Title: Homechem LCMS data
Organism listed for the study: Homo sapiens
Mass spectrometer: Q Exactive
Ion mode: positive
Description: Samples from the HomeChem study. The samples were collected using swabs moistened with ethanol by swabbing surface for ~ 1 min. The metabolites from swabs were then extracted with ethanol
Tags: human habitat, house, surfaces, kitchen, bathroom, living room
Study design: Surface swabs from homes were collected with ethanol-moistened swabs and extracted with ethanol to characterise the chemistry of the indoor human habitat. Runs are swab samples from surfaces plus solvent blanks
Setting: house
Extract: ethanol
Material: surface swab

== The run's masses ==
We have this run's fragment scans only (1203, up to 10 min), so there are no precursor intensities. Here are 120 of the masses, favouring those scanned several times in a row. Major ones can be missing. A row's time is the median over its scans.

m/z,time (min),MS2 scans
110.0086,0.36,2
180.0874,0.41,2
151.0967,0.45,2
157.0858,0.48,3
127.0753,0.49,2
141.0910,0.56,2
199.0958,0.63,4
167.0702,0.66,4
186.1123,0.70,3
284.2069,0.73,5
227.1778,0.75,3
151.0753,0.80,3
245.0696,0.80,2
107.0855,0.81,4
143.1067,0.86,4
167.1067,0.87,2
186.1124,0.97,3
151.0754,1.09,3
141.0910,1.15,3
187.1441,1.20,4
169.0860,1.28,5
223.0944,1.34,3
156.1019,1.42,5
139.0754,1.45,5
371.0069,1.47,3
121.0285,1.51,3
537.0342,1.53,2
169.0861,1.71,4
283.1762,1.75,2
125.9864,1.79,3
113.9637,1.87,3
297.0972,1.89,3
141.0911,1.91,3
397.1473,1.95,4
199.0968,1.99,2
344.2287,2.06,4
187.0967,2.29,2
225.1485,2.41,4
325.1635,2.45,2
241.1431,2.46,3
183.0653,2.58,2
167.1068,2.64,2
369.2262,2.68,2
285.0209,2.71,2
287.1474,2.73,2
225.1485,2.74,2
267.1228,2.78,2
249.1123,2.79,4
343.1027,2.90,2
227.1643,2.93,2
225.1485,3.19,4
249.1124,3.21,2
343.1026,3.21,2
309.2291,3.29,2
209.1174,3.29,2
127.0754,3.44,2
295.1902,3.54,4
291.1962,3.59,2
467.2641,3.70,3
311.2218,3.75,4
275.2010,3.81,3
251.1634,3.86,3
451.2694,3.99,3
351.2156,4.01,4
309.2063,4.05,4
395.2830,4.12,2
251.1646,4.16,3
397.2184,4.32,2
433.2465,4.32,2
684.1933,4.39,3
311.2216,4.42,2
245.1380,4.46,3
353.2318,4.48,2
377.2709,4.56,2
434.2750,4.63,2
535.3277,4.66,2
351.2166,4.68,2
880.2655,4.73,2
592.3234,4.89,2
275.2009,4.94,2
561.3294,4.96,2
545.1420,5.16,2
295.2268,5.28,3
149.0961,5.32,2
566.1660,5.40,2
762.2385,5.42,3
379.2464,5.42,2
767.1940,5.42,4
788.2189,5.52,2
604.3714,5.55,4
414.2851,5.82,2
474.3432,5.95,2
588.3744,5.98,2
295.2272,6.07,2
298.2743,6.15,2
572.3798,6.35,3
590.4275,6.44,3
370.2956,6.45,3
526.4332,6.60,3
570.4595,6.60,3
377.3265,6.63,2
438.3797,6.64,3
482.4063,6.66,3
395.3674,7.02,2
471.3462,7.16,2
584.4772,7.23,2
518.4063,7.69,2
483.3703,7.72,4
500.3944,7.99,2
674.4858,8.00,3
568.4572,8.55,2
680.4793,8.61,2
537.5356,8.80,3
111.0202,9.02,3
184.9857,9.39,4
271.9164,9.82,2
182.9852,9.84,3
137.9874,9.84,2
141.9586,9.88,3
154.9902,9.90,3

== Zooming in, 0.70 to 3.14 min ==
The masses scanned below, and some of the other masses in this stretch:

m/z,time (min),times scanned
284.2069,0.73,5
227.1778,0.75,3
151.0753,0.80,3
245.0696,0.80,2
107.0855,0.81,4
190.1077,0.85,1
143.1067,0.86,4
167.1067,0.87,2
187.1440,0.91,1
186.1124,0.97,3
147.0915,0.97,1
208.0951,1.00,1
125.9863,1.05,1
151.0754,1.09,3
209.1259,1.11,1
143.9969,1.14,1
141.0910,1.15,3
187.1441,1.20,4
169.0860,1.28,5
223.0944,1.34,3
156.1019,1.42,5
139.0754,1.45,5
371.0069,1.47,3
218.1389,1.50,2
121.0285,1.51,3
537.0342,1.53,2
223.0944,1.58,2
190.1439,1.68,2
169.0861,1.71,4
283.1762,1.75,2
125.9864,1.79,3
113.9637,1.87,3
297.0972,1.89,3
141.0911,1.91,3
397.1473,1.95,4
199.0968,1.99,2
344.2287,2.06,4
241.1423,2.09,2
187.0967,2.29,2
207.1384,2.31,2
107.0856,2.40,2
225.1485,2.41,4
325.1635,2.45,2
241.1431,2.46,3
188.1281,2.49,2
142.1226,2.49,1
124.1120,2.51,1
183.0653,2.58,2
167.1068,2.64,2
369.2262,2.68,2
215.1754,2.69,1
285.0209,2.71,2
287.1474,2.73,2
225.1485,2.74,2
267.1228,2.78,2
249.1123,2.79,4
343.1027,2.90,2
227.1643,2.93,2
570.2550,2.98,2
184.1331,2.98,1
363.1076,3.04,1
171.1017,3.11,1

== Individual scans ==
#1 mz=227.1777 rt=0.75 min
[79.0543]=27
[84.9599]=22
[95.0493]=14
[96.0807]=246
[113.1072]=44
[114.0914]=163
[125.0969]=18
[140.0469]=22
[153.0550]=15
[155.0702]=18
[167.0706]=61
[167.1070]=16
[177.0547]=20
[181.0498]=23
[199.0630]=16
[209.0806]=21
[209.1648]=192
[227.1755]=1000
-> The ion at 114.0914 would be the monomer if this is a proton-bound dimer. Fragments with one fitting formula: 167.1070 C10H15O2+, 79.0543 C6H7+.

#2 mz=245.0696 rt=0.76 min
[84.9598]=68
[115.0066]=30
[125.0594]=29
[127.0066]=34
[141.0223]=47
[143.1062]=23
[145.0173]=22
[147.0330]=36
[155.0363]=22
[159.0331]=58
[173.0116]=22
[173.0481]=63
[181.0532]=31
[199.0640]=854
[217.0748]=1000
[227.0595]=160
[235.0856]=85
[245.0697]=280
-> Reads as metal adduct ion. Estimated probability 0.85.

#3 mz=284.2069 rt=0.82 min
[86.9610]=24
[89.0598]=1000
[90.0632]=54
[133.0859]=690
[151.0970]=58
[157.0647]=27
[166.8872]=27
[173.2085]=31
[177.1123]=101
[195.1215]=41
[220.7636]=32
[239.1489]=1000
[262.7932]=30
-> [M+NH4]+ of C12H26O6; best candidate, uncertain: 3,6,9,12,15-Pentaoxaheptadecan-1-ol, CCOCCOCCOCCOCCOCCO. Estimated probability 0.55. Class: Organooxygen compounds.
Possible structures for C12H26O6 [M+NH4]+ (probability): 55% 3,6,9,12,15-Pentaoxaheptadecan-1-ol, CCOCCOCCOCCOCCOCCO; 45% other
Peaks: 239.1489: C10H23O6+ loss of C2H7N; 151.0970: C6H15O4+; 133.0859: C6H13O3+; 89.0598: C4H9O2+

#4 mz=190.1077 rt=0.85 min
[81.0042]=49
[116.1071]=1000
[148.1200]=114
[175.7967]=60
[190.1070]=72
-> Composition C8H16NO4+; not identified further. Estimated probability 0.96. Class: Carboxylic acids and derivatives.
Peaks: 190.1070: C8H16NO4+ (precursor); 116.1071: C6H14NO+ loss of C2H2O3

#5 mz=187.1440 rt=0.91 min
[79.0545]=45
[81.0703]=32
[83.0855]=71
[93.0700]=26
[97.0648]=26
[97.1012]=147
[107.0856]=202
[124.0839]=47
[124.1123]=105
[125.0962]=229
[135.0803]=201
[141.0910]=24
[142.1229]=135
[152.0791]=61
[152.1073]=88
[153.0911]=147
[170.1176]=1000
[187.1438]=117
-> Composition C9H19N2O2+; not identified further. Estimated probability 1.00.
Possible structures for C9H18N2O2 [M+H]+ (probability): 37% nonanediamide, NC(=O)CCCCCCCC(N)=O; 63% other
Peaks: 187.1438: C9H19N2O2+ (precursor); 170.1176: C9H16NO2+ loss of NH3; 152.1073: C9H14NO+ loss of H2O + NH3; 142.1229: C8H16NO+ loss of CH3NO; 125.0962: C8H13O+ loss of CH6N2O; 124.1123: C8H14N+ loss of CH5NO2; 107.0856: C8H11+; 97.1012: C7H13+ loss of C2H6N2O2; 83.0855: C6H11+; 79.0545: C6H7+

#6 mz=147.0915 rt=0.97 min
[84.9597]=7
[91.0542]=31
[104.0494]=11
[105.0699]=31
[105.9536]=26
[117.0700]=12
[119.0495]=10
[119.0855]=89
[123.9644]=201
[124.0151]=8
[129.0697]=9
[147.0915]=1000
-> Tentative composition C9H11N2+. This spectrum alone may not be enough to confirm it.

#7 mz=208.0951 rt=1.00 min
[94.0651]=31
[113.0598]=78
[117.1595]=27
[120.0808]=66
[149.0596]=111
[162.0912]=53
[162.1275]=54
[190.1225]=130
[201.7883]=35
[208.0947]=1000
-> Tentative composition C9H15NNaO3+. Another ion of the same compound would help confirm this.

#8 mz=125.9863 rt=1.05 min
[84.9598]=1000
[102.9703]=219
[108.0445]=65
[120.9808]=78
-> Probably not a sample metabolite as such: calcium adduct ion, CaC3H4NO2+. Estimated probability 0.65.

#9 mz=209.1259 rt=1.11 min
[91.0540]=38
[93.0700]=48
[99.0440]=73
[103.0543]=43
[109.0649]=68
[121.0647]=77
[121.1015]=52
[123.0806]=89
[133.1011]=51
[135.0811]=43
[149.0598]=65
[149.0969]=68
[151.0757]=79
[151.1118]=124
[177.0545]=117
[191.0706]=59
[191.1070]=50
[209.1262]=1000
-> Composition C9H18N2NaO2+; not identified further. Another ion of the same compound would help confirm this.

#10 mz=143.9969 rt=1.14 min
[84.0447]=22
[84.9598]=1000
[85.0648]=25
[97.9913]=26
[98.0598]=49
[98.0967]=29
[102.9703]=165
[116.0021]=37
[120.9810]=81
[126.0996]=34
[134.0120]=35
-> Reads as inorganic or metal-containing ion. Estimated probability 0.80.

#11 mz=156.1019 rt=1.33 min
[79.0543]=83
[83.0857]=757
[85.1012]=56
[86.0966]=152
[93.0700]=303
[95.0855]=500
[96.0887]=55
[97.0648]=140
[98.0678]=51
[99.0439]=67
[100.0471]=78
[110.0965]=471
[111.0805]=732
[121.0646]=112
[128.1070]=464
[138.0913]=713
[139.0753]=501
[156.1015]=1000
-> Composition C8H14NO2+; not identified further. Estimated probability 1.00.
Peaks: 156.1015: C8H14NO2+ (precursor); 139.0753: C8H11O2+ loss of NH3; 138.0913: C8H12NO+ loss of H2O; 128.1070: C7H14NO+ loss of CO; 121.0646: C8H9O+ loss of H2O + NH3; 111.0805: C7H11O+ loss of CH3NO; 110.0965: C7H12N+ loss of CH2O2; 99.0439: C5H7O2+ loss of C3H7N; 97.0648: C6H9O+ loss of C2H5NO; 95.0855: C7H11+ loss of CH3NO2; 93.0700: C7H9+ loss of CH5NO2; 86.0966: C5H12N+ loss of C3H2O2; 85.1012: C6H13+ loss of C2HNO2; 83.0857: C6H11+ loss of C2H3NO2; 79.0543: C6H7+ loss of C2H7NO2

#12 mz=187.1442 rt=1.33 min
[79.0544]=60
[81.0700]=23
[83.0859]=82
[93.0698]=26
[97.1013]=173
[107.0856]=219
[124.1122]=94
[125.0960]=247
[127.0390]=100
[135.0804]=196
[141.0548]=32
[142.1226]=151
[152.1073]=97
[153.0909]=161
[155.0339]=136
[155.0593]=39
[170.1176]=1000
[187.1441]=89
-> Composition C9H19N2O2+; not identified further. Estimated probability 1.00.
Possible structures for C9H18N2O2 [M+H]+ (probability): 37% nonanediamide, NC(=O)CCCCCCCC(N)=O; 63% other
Peaks: 187.1441: C9H19N2O2+ (precursor); 170.1176: C9H16NO2+ loss of NH3; 152.1073: C9H14NO+ loss of H2O + NH3; 142.1226: C8H16NO+ loss of CH3NO; 125.0960: C8H13O+ loss of CH6N2O; 124.1122: C8H14N+ loss of CH5NO2; 107.0856: C8H11+; 97.1013: C7H13+ loss of C2H6N2O2; 83.0859: C6H11+; 79.0544: C6H7+

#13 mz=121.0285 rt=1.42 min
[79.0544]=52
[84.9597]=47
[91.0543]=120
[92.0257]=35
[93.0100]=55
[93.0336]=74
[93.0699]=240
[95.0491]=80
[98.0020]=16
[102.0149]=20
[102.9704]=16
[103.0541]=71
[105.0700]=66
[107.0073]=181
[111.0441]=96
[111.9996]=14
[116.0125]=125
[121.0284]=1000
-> Composition C7H5O2+; not identified further. Another ion of the same compound would help confirm this.

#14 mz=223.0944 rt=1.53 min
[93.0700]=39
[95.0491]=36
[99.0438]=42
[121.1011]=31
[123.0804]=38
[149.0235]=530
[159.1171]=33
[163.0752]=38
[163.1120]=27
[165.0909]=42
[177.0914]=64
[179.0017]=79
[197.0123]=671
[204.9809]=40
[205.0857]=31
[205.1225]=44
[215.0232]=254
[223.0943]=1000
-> Composition C10H16NaO4+; not identified further. A better scan would help confirm this. Some main peaks are unassigned, so the spectrum may be mixed.

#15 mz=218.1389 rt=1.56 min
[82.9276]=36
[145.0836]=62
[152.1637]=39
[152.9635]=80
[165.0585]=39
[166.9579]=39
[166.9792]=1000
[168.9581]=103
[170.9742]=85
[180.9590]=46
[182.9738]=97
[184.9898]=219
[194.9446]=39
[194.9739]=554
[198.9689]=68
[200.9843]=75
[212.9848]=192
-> Likely formula C10H16O4 ([M+NH4]+, ion C10H20NO4+). Some main peaks are unassigned, so the spectrum may be mixed.

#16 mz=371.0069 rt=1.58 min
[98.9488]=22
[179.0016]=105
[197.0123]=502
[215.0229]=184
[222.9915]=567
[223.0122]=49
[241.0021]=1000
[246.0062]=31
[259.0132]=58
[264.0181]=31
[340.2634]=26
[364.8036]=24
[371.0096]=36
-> Reads as metal adduct ion. Estimated probability 0.71.

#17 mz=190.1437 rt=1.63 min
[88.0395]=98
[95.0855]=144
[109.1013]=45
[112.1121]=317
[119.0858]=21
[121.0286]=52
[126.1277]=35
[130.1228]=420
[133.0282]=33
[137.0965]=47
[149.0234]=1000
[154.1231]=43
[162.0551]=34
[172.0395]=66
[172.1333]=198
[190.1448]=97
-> Likely formula C9H19NO3 ([M+H]+, ion C9H20NO3+). Estimated probability 0.98. Class: Carboxylic acids and derivatives.
Possible structures for C9H19NO3 [M+H]+ (probability): 14% CCCCCC(O)C(N)CC(=O)O (in silico); 86% other
Peaks: 190.1448: C9H20NO3+ (precursor); 172.1333: C9H18NO2+ loss of H2O; 154.1231: C9H16NO+ loss of 2 H2O; 137.0965: C9H13O+ loss of 2 H2O + NH3; 130.1228: C7H16NO+ loss of C2H4O2; 112.1121: C7H14N+ loss of C2H6O3; 109.1013: C8H13+; 95.0855: C7H11+; 88.0395: C3H6NO2+

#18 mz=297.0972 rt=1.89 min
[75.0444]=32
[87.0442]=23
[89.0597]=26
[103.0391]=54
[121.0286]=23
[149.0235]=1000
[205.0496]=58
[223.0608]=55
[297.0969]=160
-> Composition C14H17O7+; not identified further. Estimated probability 0.99.
Peaks: 297.0969: C14H17O7+ (precursor); 223.0608: C11H11O5+ loss of C3H6O2; 205.0496: C11H9O4+ loss of C3H8O3; 149.0235: C8H5O3+; 103.0391: C4H7O3+

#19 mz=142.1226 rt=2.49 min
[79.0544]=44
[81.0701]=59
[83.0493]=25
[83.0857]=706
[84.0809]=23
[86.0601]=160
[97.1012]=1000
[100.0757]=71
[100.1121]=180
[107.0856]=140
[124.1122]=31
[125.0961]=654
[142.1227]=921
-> Composition C8H16NO+; not identified further. Estimated probability 1.00.
Peaks: 142.1227: C8H16NO+ (precursor); 125.0961: C8H13O+ loss of NH3; 107.0856: C8H11+ loss of H2O + NH3; 100.1121: C6H14N+ loss of C2H2O; 100.0757: C5H10NO+ loss of C3H6; 97.1012: C7H13+ loss of CH3NO; 86.0601: C4H8NO+ loss of C4H8; 83.0857: C6H11+ loss of C2H5NO; 81.0701: C6H9+ loss of C2H7NO; 79.0544: C6H7+

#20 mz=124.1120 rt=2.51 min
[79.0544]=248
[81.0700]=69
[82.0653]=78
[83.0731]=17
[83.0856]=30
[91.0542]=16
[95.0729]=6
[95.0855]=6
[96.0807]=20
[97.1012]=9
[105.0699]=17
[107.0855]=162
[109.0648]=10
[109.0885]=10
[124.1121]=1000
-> Composition C8H14N+; not identified further. Estimated probability 0.95.
Peaks: 124.1121: C8H14N+ (precursor); 107.0855: C8H11+ loss of NH3; 96.0807: C6H10N+ loss of C2H4; 83.0856: C6H11+ loss of C2H3N; 82.0653: C5H8N+ loss of C3H6; 81.0700: C6H9+ loss of C2H5N; 79.0544: C6H7+ loss of C2H7N

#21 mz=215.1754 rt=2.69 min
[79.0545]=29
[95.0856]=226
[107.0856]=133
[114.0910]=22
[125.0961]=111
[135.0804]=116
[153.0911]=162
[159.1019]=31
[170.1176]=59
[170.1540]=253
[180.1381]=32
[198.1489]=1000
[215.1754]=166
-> Likely formula C11H22N2O2 ([M+H]+, ion C11H23N2O2+). Estimated probability 0.75.
Possible structures for C11H22N2O2 [M+H]+ (probability): 11% CN(C)C(=O)CCCCCCCC(N)=O (in silico); 7% N'-ethylnonanediamide, CCNC(=O)CCCCCCCC(N)=O; 82% other
Peaks: 215.1754: C11H23N2O2+ (precursor); 198.1489: C11H20NO2+ loss of NH3; 170.1540: C10H20NO+ loss of CH3NO; 170.1176: C9H16NO2+ loss of C2H7N; 125.0961: C8H13O+ loss of C3H10N2O; 107.0856: C8H11+; 95.0856: C7H11+

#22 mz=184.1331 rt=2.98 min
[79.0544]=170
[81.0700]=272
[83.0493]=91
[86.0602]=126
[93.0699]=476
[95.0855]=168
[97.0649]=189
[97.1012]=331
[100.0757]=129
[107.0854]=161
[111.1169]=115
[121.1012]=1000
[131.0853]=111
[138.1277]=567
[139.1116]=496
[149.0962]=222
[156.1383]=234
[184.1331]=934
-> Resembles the [M+H-H2O]+ spectrum of Sebacic acid (O=C(O)CCCCCCCCC(=O)O, m/z 185.1172); the precursor differs by +HN -O. That gives C10H18NO2+. Treat the relationship as a lead only.
Peaks: 184.1331: C10H18NO2+ (precursor); 156.1383: C9H18NO+ loss of CO; 149.0962: C10H13O+ loss of H2O + NH3; 139.1116: C9H15O+ loss of CH3NO; 138.1277: C9H16N+ loss of CH2O2; 131.0853: C10H11+ loss of 2 H2O + NH3; 121.1012: C9H13+ loss of CH5NO2; 111.1169: C8H15+ loss of C2H3NO2; 107.0854: C8H11+ loss of C2H7NO2; 97.1012: C7H13+ loss of C3H5NO2; 97.0649: C6H9O+ loss of C4H9NO; 95.0855: C7H11+ loss of C3H7NO2; 93.0699: C7H9+ loss of C3H9NO2; 83.0493: C5H7O+; 81.0700: C6H9+; 79.0544: C6H7+

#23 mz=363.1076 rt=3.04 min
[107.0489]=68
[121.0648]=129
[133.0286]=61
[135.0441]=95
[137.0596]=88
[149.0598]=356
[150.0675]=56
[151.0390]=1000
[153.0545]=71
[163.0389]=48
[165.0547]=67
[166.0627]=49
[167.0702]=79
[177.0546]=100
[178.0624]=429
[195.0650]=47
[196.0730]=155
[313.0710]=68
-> Likely formula C18H18O8 ([M+H]+, ion C18H19O8+). Estimated probability 0.88.
Possible structures for C18H18O8 [M+H]+ (probability): 18% COc1cc(C(=O)C(CO)Oc2ccc(C(=O)O)cc2OC)ccc1O (in silico); 82% other
Peaks: 313.0710: C17H13O6+; 196.0730: C10H12O4+•; 195.0650: C10H11O4+; 178.0624: C10H10O3+•; 177.0546: C10H9O3+; 167.0702: C9H11O3+; 165.0547: C9H9O3+; 163.0389: C9H7O3+; 153.0545: C8H9O3+; 151.0390: C8H7O3+; 149.0598: C9H9O2+; 137.0596: C8H9O2+; 135.0441: C8H7O2+; 133.0286: C8H5O2+; 121.0648: C8H9O+; 107.0489: C7H7O+

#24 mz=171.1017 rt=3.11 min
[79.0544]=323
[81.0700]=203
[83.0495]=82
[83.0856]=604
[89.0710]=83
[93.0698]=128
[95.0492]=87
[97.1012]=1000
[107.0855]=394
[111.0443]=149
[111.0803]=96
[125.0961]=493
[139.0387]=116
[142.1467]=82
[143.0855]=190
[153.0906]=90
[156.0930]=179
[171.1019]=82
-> Level 3: related to the [M+H]+ ion of Terrein, CCCC1CC(=O)C(=O)C1=O, with +CH4 (+16.0313 Da). So [M+H]+ of C9H14O3. The formula is firmer than the structure.
Peaks: 171.1019: C9H15O3+ (precursor); 153.0906: C9H13O2+ loss of H2O; 125.0961: C8H13O+ loss of CH2O2; 111.0803: C7H11O+ loss of C2H4O2; 111.0443: C6H7O2+ loss of C3H8O; 107.0855: C8H11+ loss of CH2O2 + H2O; 97.1012: C7H13+ loss of C2H2O3; 95.0492: C6H7O+ loss of C3H8O2; 93.0698: C7H9+ loss of C2H6O3; 83.0856: C6H11+ loss of C3H4O3; 83.0495: C5H7O+ loss of C4H8O2; 81.0700: C6H9+ loss of C3H6O3; 79.0544: C6H7+ loss of C3H8O3

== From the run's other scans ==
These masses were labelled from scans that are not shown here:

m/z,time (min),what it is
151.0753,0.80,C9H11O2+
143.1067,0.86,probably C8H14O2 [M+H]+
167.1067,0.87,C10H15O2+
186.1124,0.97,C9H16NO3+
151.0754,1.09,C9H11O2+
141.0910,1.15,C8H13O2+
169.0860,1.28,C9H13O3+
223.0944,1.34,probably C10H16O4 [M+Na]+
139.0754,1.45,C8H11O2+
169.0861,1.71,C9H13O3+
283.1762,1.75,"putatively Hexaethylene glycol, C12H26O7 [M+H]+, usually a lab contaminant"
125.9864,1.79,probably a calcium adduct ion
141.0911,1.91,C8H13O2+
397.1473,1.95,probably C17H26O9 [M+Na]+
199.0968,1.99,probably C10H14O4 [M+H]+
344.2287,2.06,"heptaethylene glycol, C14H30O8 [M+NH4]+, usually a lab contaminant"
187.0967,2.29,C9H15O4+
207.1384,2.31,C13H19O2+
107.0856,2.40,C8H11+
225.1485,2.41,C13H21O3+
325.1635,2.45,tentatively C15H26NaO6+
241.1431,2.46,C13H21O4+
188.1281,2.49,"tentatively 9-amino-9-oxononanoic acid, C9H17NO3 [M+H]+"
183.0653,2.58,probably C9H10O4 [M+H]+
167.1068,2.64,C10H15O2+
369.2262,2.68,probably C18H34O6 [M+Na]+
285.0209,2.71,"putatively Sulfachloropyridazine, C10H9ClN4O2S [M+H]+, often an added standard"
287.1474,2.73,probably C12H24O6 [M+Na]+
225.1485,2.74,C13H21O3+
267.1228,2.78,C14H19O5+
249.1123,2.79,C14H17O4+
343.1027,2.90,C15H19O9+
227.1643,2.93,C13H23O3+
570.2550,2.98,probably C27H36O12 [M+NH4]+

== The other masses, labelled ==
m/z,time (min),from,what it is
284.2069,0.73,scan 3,"tentatively 3,6,9,12,15-Pentaoxaheptadecan-1-ol, C12H26O6 [M+NH4]+, usually a lab contaminant"
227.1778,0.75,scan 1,unlabelled
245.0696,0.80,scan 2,probably a metal adduct ion
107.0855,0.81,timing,probably [M+H-2H2O]+ of the molecule that gives 143.1067 (C8H14O2)
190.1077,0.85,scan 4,C8H16NO4+
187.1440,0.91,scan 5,C9H19N2O2+
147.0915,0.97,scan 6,tentatively C9H11N2+
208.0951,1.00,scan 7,tentatively C9H15NNaO3+
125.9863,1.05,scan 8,probably a calcium adduct ion
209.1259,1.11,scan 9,probably C9H18N2NaO2+
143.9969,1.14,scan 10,probably an inorganic or metal-containing ion
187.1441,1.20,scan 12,C9H19N2O2+
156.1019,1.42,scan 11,C8H14NO2+
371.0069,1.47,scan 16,probably a metal adduct ion
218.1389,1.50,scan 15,probably C10H16O4 [M+NH4]+ (the spectrum may be mixed)
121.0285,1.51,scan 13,probably C7H5O2+
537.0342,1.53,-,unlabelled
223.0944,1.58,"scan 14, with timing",probably [M+Na]+ of the molecule that gives 218.1389 (C10H16O4)
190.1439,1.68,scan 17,probably C9H19NO3 [M+H]+
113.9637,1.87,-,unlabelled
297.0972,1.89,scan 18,C14H17O7+
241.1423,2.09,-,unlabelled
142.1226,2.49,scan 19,C8H16NO+
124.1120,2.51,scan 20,C8H14N+
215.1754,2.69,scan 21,probably C11H22N2O2 [M+H]+
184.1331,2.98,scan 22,C10H18NO2+
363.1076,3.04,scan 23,probably C18H18O8 [M+H]+
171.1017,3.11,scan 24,probably C9H14O3 [M+H]+

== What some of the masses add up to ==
- At 0.86 min, 2 masses probably come from one molecule, C8H14O2: 143.1067 [M+H]+ and 107.0855 [M+H-2H2O]+.
- At 1.50 min, 2 masses probably come from one molecule, C10H16O4: 218.1389 [M+NH4]+ and 223.0944 [M+Na]+.